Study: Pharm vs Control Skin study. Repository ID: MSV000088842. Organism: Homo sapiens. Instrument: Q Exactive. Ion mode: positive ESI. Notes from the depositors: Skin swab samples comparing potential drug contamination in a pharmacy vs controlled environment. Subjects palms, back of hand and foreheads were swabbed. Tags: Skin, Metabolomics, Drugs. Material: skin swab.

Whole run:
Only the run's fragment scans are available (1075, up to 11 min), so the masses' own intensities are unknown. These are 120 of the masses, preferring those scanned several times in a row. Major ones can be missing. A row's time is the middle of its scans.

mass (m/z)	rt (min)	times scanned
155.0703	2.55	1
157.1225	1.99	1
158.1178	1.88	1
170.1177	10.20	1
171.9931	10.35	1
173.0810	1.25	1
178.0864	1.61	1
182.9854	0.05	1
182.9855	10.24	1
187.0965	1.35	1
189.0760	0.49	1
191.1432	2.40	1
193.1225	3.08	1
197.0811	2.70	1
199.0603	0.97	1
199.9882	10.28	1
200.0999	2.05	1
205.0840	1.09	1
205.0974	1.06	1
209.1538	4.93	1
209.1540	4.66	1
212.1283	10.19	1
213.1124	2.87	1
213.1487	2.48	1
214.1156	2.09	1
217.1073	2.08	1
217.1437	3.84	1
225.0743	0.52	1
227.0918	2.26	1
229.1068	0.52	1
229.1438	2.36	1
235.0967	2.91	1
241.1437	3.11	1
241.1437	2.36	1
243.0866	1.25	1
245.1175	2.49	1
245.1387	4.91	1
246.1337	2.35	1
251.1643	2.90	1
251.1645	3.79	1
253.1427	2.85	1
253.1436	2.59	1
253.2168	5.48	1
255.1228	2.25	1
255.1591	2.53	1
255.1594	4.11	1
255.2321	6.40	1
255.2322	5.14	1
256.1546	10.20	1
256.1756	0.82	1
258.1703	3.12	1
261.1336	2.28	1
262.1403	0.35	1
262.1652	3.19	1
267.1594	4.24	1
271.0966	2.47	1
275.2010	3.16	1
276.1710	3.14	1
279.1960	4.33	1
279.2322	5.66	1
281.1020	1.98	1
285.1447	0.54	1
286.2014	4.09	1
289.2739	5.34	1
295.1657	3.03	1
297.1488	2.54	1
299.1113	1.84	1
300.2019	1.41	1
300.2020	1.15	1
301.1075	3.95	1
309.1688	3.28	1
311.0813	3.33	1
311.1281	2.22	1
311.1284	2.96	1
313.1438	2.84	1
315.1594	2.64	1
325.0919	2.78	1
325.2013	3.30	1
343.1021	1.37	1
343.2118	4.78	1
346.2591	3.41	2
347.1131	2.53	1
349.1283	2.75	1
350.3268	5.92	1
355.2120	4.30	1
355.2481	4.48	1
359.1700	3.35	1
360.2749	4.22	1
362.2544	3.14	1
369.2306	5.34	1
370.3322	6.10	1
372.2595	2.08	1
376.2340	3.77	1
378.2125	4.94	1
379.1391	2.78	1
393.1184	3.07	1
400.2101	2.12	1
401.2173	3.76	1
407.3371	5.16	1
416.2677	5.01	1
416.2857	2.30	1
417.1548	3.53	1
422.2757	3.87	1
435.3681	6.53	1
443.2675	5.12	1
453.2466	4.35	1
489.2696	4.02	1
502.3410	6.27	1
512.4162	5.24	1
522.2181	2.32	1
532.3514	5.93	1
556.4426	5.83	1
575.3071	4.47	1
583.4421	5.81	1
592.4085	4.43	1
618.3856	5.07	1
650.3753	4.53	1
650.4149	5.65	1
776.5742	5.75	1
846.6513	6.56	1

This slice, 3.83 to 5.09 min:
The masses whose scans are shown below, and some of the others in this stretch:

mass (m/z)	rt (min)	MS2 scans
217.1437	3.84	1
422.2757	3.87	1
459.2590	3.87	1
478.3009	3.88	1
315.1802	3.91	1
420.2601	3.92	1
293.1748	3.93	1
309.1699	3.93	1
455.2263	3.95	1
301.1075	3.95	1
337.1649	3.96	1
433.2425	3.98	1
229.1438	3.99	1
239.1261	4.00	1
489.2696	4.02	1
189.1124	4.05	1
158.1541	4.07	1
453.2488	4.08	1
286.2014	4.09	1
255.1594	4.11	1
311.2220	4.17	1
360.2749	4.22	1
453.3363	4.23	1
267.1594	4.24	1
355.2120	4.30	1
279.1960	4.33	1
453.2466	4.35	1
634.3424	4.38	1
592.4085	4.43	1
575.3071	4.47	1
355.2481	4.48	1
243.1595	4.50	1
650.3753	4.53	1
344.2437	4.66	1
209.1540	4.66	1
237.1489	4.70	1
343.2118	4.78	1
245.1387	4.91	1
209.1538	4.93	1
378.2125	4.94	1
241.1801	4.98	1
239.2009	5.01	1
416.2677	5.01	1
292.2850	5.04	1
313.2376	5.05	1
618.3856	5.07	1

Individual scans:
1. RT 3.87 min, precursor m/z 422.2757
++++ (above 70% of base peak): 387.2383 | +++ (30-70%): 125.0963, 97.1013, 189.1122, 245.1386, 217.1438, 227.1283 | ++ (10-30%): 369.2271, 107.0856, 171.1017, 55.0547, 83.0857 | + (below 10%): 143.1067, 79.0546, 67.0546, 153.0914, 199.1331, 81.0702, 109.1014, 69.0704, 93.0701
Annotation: Best ion formula, uncertain: C20H40NO8+.
Assigned peaks: 387.2383 = C20H35O7+ (loss of H2O + NH3); 369.2271 = C20H33O6+ (loss of 2 H2O + NH3); 245.1386 = C12H21O5+ (loss of C8H19NO3); 227.1283 = C12H19O4+; 217.1438 = C11H21O4+; 199.1331 = C11H19O3+; 189.1122 = C9H17O4+; 171.1017 = C9H15O3+; 153.0914 = C9H13O2+; 143.1067 = C8H15O2+; 125.0963 = C8H13O+; 107.0856 = C8H11+; 97.1013 = C7H13+; 83.0857 = C6H11+; 81.0702 = C6H9+; 79.0546 = C6H7+; 67.0546 = C5H7+; 55.0547 = C4H7+

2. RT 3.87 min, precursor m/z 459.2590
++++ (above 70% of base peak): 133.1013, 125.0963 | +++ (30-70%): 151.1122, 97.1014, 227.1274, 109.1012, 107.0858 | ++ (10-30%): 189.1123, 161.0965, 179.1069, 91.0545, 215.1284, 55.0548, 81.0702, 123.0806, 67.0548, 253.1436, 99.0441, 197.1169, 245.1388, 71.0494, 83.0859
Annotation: Best ion formula, uncertain: C23H39O9+.
Assigned peaks: 253.1436 = C14H21O4+; 245.1388 = C12H21O5+; 227.1274 = C12H19O4+; 215.1284 = C11H19O4+; 197.1169 = C11H17O3+; 189.1123 = C9H17O4+; 179.1069 = C11H15O2+; 161.0965 = C11H13O+; 151.1122 = C10H15O+; 133.1013 = C10H13+; 125.0963 = C8H13O+; 123.0806 = C8H11O+; 109.1012 = C8H13+; 107.0858 = C8H11+; 99.0441 = C5H7O2+; 97.1014 = C7H13+; 91.0545 = C7H7+; 83.0859 = C6H11+; 81.0702 = C6H9+; 71.0494 = C4H7O+; 67.0548 = C5H7+; 55.0548 = C4H7+

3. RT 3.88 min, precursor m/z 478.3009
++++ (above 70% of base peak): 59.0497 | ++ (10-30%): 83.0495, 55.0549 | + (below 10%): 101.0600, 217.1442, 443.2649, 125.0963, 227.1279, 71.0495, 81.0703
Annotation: Best ion formula, uncertain: C23H44NO9+.
Assigned peaks: 217.1442 = C11H21O4+; 101.0600 = C5H9O2+; 83.0495 = C5H7O+; 59.0497 = C3H7O+; 55.0549 = C4H7+

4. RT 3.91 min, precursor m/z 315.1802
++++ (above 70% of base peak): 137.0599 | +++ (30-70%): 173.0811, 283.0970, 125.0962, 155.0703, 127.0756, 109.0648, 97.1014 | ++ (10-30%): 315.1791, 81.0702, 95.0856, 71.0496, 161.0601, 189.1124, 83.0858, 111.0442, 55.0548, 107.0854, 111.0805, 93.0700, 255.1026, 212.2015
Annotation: Best ion formula, uncertain: C16H27O6+.
Assigned peaks: 315.1791 = C16H27O6+ precursor; 189.1124 = C9H17O4+ (loss of C7H10O2); 173.0811 = C8H13O4+ (loss of C8H14O2); 161.0601 = C10H9O2+; 155.0703 = C8H11O3+ (loss of C8H16O3); 137.0599 = C8H9O2+ (loss of C8H18O4); 127.0756 = C7H11O2+ (loss of C9H16O4); 125.0962 = C8H13O+ (loss of C8H14O5); 111.0805 = C7H11O+; 111.0442 = C6H7O2+; 109.0648 = C7H9O+; 107.0854 = C8H11+; 97.1014 = C7H13+; 95.0856 = C7H11+; 93.0700 = C7H9+; 83.0858 = C6H11+; 81.0702 = C6H9+; 71.0496 = C4H7O+; 55.0548 = C4H7+

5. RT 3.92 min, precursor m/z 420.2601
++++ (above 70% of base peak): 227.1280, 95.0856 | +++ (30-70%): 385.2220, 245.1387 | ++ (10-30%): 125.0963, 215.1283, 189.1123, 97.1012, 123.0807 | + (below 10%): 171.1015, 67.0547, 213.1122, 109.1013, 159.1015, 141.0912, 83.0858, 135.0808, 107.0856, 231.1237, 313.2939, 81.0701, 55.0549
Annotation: Best ion formula, uncertain: C20H38NO8+.
Assigned peaks: 385.2220 = C20H33O7+ (loss of H2O + NH3); 245.1387 = C12H21O5+ (loss of C8H17NO3); 231.1237 = C11H19O5+ (loss of C9H19NO3); 227.1280 = C12H19O4+ (loss of C8H19NO4); 215.1283 = C11H19O4+; 213.1122 = C11H17O4+; 189.1123 = C9H17O4+; 171.1015 = C9H15O3+; 159.1015 = C8H15O3+; 141.0912 = C8H13O2+; 135.0808 = C9H11O+; 125.0963 = C8H13O+; 123.0807 = C8H11O+; 109.1013 = C8H13+; 107.0856 = C8H11+; 97.1012 = C7H13+; 95.0856 = C7H11+; 83.0858 = C6H11+; 81.0701 = C6H9+; 67.0547 = C5H7+; 55.0549 = C4H7+

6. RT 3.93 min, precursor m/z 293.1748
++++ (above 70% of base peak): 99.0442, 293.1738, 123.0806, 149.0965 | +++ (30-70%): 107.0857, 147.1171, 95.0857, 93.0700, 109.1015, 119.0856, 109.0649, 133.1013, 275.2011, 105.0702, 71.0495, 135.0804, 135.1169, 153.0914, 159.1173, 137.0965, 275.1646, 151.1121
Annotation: Composition C17H25O4+; not identified further. This scan alone may not settle the call.
Assigned peaks: 293.1738 = C17H25O4+ precursor; 275.1646 = C17H23O3+ (loss of H2O); 159.1173 = C12H15+ (loss of C5H10O4); 153.0914 = C9H13O2+ (loss of C8H12O2); 151.1121 = C10H15O+ (loss of C7H10O3); 149.0965 = C10H13O+ (loss of C7H12O3); 147.1171 = C11H15+ (loss of C6H10O4); 137.0965 = C9H13O+ (loss of C8H12O3); 135.1169 = C10H15+ (loss of C7H10O4); 135.0804 = C9H11O+ (loss of C8H14O3); 133.1013 = C10H13+ (loss of C7H12O4); 123.0806 = C8H11O+ (loss of C9H14O3); 119.0856 = C9H11+ (loss of C8H14O4); 109.1015 = C8H13+ (loss of C9H12O4); 109.0649 = C7H9O+ (loss of C10H16O3); 107.0857 = C8H11+ (loss of C9H14O4); 105.0702 = C8H9+ (loss of C9H16O4); 99.0442 = C5H7O2+ (loss of C12H18O2); 95.0857 = C7H11+ (loss of C10H14O4); 93.0700 = C7H9+; 71.0495 = C4H7O+

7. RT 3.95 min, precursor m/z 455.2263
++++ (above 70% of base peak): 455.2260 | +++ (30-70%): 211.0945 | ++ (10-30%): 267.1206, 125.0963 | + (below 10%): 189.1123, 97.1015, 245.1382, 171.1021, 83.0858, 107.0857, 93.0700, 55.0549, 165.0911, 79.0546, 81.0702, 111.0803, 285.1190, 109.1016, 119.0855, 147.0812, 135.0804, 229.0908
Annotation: Best ion formula, uncertain: C21H36NaO9+.
Assigned peaks: 455.2260 = C21H36NaO9+ precursor; 285.1190 = C10H21O9+ (loss of C11H15Na); 267.1206 = C12H20NaO5+ (loss of C9H16O4); 245.1382 = C12H21O5+; 211.0945 = C9H16NaO4+; 189.1123 = C9H17O4+; 171.1021 = C9H15O3+; 165.0911 = C10H13O2+; 147.0812 = C10H11O+; 135.0804 = C9H11O+; 125.0963 = C8H13O+; 119.0855 = C9H11+; 111.0803 = C7H11O+; 109.1016 = C8H13+; 107.0857 = C8H11+; 97.1015 = C7H13+; 93.0700 = C7H9+; 83.0858 = C6H11+; 81.0702 = C6H9+; 79.0546 = C6H7+; 55.0549 = C4H7+

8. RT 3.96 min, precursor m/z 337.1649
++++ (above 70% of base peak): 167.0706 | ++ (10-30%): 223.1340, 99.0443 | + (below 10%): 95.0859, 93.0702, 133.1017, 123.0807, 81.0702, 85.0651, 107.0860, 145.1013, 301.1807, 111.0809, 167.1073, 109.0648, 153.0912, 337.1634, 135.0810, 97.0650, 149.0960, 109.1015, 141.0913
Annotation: Best ion formula, uncertain: C18H25O6+.
Assigned peaks: 337.1634 = C18H25O6+ precursor; 223.1340 = C13H19O3+ (loss of C5H6O3); 167.1073 = C10H15O2+ (loss of C8H10O4); 167.0706 = C9H11O3+ (loss of C9H14O3); 153.0912 = C9H13O2+ (loss of C9H12O4); 149.0960 = C10H13O+ (loss of C8H12O5); 145.1013 = C11H13+ (loss of C7H12O6); 141.0913 = C8H13O2+ (loss of C10H12O4); 135.0810 = C9H11O+; 133.1017 = C10H13+; 123.0807 = C8H11O+; 111.0809 = C7H11O+; 109.1015 = C8H13+; 109.0648 = C7H9O+; 107.0860 = C8H11+; 99.0443 = C5H7O2+; 97.0650 = C6H9O+; 95.0859 = C7H11+; 93.0702 = C7H9+; 85.0651 = C5H9O+; 81.0702 = C6H9+

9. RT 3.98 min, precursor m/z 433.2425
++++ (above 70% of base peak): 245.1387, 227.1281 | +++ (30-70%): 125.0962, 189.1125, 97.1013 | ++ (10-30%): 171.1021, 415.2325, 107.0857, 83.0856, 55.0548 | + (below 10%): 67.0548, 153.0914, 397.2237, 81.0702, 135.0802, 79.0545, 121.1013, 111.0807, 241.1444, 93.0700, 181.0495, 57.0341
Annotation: Reads as magnesium adduct ion (MgC18H39N3O5S+).

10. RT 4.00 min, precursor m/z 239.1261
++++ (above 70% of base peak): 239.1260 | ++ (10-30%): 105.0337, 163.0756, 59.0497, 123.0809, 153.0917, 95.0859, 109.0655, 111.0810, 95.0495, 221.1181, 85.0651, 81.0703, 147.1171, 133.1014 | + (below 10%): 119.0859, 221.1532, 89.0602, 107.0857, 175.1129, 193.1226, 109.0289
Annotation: Low-mass fragments fit 147.1171 C11H15+, 133.1014 C10H13+, 111.0810 C7H11O+, 107.0857 C8H11+, 95.0859 C7H11+, 95.0495 C6H7O+, 89.0602 C4H9O2+, 85.0651 C5H9O+, 81.0703 C6H9+, 59.0497 C3H7O+. Often a marker: 89.0602 (polyethylene glycol unit); isomers are possible.

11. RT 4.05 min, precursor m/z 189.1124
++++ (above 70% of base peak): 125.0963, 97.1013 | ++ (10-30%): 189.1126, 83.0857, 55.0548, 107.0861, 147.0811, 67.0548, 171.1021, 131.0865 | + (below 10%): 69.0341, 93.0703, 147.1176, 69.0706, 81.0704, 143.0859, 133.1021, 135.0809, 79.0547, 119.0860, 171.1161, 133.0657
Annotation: Composition C9H17O4+; not identified further. Class: Fatty Acyls.
Assigned peaks: 189.1126 = C9H17O4+ precursor; 171.1021 = C9H15O3+ (loss of H2O); 135.0809 = C9H11O+ (loss of 3 H2O); 125.0963 = C8H13O+ (loss of CH2O2 + H2O); 107.0861 = C8H11+; 97.1013 = C7H13+ (loss of C2H4O4); 93.0703 = C7H9+; 83.0857 = C6H11+ (loss of C3H6O4); 81.0704 = C6H9+ (loss of C3H8O4); 79.0547 = C6H7+; 69.0706 = C5H9+ (loss of C4H8O4); 69.0341 = C4H5O+ (loss of C5H12O3); 67.0548 = C5H7+ (loss of C4H10O4); 55.0548 = C4H7+ (loss of C5H10O4)

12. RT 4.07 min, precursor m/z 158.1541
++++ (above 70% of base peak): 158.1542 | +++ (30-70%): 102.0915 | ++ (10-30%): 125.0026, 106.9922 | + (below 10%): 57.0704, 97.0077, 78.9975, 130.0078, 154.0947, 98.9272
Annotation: Likely formula C9H19NO ([M+H]+, ion C9H20NO+).

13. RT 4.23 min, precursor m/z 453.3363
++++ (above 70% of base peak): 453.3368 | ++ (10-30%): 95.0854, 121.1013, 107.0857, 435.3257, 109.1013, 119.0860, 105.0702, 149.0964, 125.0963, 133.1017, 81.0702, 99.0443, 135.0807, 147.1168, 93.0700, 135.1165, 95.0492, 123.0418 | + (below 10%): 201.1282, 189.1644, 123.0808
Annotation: Composition C30H45O3+; not identified further.
Assigned peaks: 453.3368 = C30H45O3+ precursor; 435.3257 = C30H43O2+ (loss of H2O); 201.1282 = C14H17O+; 189.1644 = C14H21+; 149.0964 = C10H13O+; 147.1168 = C11H15+; 135.1165 = C10H15+; 135.0807 = C9H11O+; 133.1017 = C10H13+; 125.0963 = C8H13O+; 123.0808 = C8H11O+; 121.1013 = C9H13+; 119.0860 = C9H11+; 109.1013 = C8H13+; 107.0857 = C8H11+; 105.0702 = C8H9+; 99.0443 = C5H7O2+; 95.0854 = C7H11+; 95.0492 = C6H7O+; 93.0700 = C7H9+; 81.0702 = C6H9+

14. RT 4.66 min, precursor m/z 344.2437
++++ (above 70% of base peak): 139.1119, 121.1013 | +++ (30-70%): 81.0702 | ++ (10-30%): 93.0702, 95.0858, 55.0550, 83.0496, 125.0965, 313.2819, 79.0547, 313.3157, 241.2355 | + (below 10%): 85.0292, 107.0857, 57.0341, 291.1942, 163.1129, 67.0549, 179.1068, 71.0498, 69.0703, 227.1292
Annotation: Likely formula C18H30O5 ([M+NH4]+, ion C18H34NO5+).
Assigned peaks: 179.1068 = C11H15O2+; 163.1129 = C11H15O+; 139.1119 = C9H15O+; 125.0965 = C8H13O+; 121.1013 = C9H13+; 107.0857 = C8H11+; 95.0858 = C7H11+; 93.0702 = C7H9+; 85.0292 = C4H5O2+; 83.0496 = C5H7O+; 81.0702 = C6H9+; 79.0547 = C6H7+; 71.0498 = C4H7O+; 69.0703 = C5H9+; 67.0549 = C5H7+; 57.0341 = C3H5O+; 55.0550 = C4H7+

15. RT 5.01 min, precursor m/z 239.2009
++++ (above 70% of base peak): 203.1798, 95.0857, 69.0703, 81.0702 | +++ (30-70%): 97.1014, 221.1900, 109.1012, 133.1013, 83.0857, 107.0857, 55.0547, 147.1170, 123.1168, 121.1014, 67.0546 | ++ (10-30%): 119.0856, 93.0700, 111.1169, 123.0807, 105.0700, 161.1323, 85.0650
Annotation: Level 3: related to the [M+H-H2O]+ ion of 16-hydroxypalmitic acid, O=C(O)CCCCCCCCCCCCCCCO, with -CH4 (-16.0313 Da). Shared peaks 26, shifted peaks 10. Ion formula C15H27O2+. The link is tentative.
Assigned peaks: 221.1900 = C15H25O+ (loss of H2O); 203.1798 = C15H23+ (loss of 2 H2O); 161.1323 = C12H17+; 123.1168 = C9H15+ (loss of C6H12O2); 123.0807 = C8H11O+ (loss of C7H16O); 121.1014 = C9H13+ (loss of C6H14O2); 119.0856 = C9H11+; 111.1169 = C8H15+ (loss of C7H12O2); 109.1012 = C8H13+ (loss of C7H14O2); 107.0857 = C8H11+ (loss of C7H16O2); 105.0700 = C8H9+; 97.1014 = C7H13+ (loss of C8H14O2); 95.0857 = C7H11+ (loss of C8H16O2); 93.0700 = C7H9+ (loss of C8H18O2); 85.0650 = C5H9O+ (loss of C10H18O); 83.0857 = C6H11+ (loss of C9H16O2); 81.0702 = C6H9+ (loss of C9H18O2); 69.0703 = C5H9+ (loss of C10H18O2); 67.0546 = C5H7+ (loss of C10H20O2); 55.0547 = C4H7+ (loss of C11H20O2)

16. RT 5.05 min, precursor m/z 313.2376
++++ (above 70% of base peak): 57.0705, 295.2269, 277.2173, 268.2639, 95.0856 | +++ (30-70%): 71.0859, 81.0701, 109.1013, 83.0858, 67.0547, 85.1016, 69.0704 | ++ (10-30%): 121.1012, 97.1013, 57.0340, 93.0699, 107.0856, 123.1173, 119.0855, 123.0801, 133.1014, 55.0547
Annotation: Composition C18H33O4+; not identified further.
Assigned peaks: 295.2269 = C18H31O3+ (loss of H2O); 277.2173 = C18H29O2+ (loss of 2 H2O); 133.1014 = C10H13+; 123.1173 = C9H15+ (loss of C9H18O4); 123.0801 = C8H11O+ (loss of C10H22O3); 121.1012 = C9H13+ (loss of C9H20O4); 119.0855 = C9H11+; 109.1013 = C8H13+; 107.0856 = C8H11+; 97.1013 = C7H13+; 95.0856 = C7H11+; 93.0699 = C7H9+; 85.1016 = C6H13+; 83.0858 = C6H11+; 81.0701 = C6H9+; 71.0859 = C5H11+; 69.0704 = C5H9+; 67.0547 = C5H7+; 57.0705 = C4H9+; 57.0340 = C3H5O+; 55.0547 = C4H7+

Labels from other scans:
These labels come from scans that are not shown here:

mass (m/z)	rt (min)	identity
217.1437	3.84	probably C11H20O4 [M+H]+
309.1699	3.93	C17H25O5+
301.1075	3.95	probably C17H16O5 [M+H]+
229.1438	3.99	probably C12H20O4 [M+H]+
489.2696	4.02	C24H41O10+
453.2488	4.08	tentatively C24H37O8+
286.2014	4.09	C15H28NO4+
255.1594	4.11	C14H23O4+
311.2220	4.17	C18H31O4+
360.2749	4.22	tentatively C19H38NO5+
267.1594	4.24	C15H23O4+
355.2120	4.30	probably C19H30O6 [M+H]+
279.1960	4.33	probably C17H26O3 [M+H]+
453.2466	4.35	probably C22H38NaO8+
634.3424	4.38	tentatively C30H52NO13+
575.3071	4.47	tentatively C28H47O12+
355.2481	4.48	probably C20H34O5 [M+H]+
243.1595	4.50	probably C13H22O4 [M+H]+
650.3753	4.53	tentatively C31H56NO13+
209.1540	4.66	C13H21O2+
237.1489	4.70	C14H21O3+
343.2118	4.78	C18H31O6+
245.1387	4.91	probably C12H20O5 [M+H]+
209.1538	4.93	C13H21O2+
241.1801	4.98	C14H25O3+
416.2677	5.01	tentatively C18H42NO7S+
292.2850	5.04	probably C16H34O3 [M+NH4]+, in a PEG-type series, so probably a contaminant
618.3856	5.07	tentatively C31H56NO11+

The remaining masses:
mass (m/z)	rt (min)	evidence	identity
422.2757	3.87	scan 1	tentatively C20H40NO8+
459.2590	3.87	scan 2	tentatively C23H39O9+
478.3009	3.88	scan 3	tentatively C23H44NO9+
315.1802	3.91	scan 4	tentatively C16H27O6+
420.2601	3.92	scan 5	tentatively C20H38NO8+
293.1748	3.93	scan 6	probably C17H25O4+
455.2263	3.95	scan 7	tentatively C21H36NaO9+
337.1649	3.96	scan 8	tentatively C18H25O6+
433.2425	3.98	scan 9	probably a magnesium adduct ion
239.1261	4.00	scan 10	unknown
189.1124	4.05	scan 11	C9H17O4+
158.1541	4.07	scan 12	probably C9H19NO [M+H]+
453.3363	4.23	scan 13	C30H45O3+
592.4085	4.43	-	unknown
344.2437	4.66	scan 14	probably C18H30O5 [M+NH4]+
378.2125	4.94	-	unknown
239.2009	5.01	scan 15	C15H27O2+
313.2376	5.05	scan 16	C18H33O4+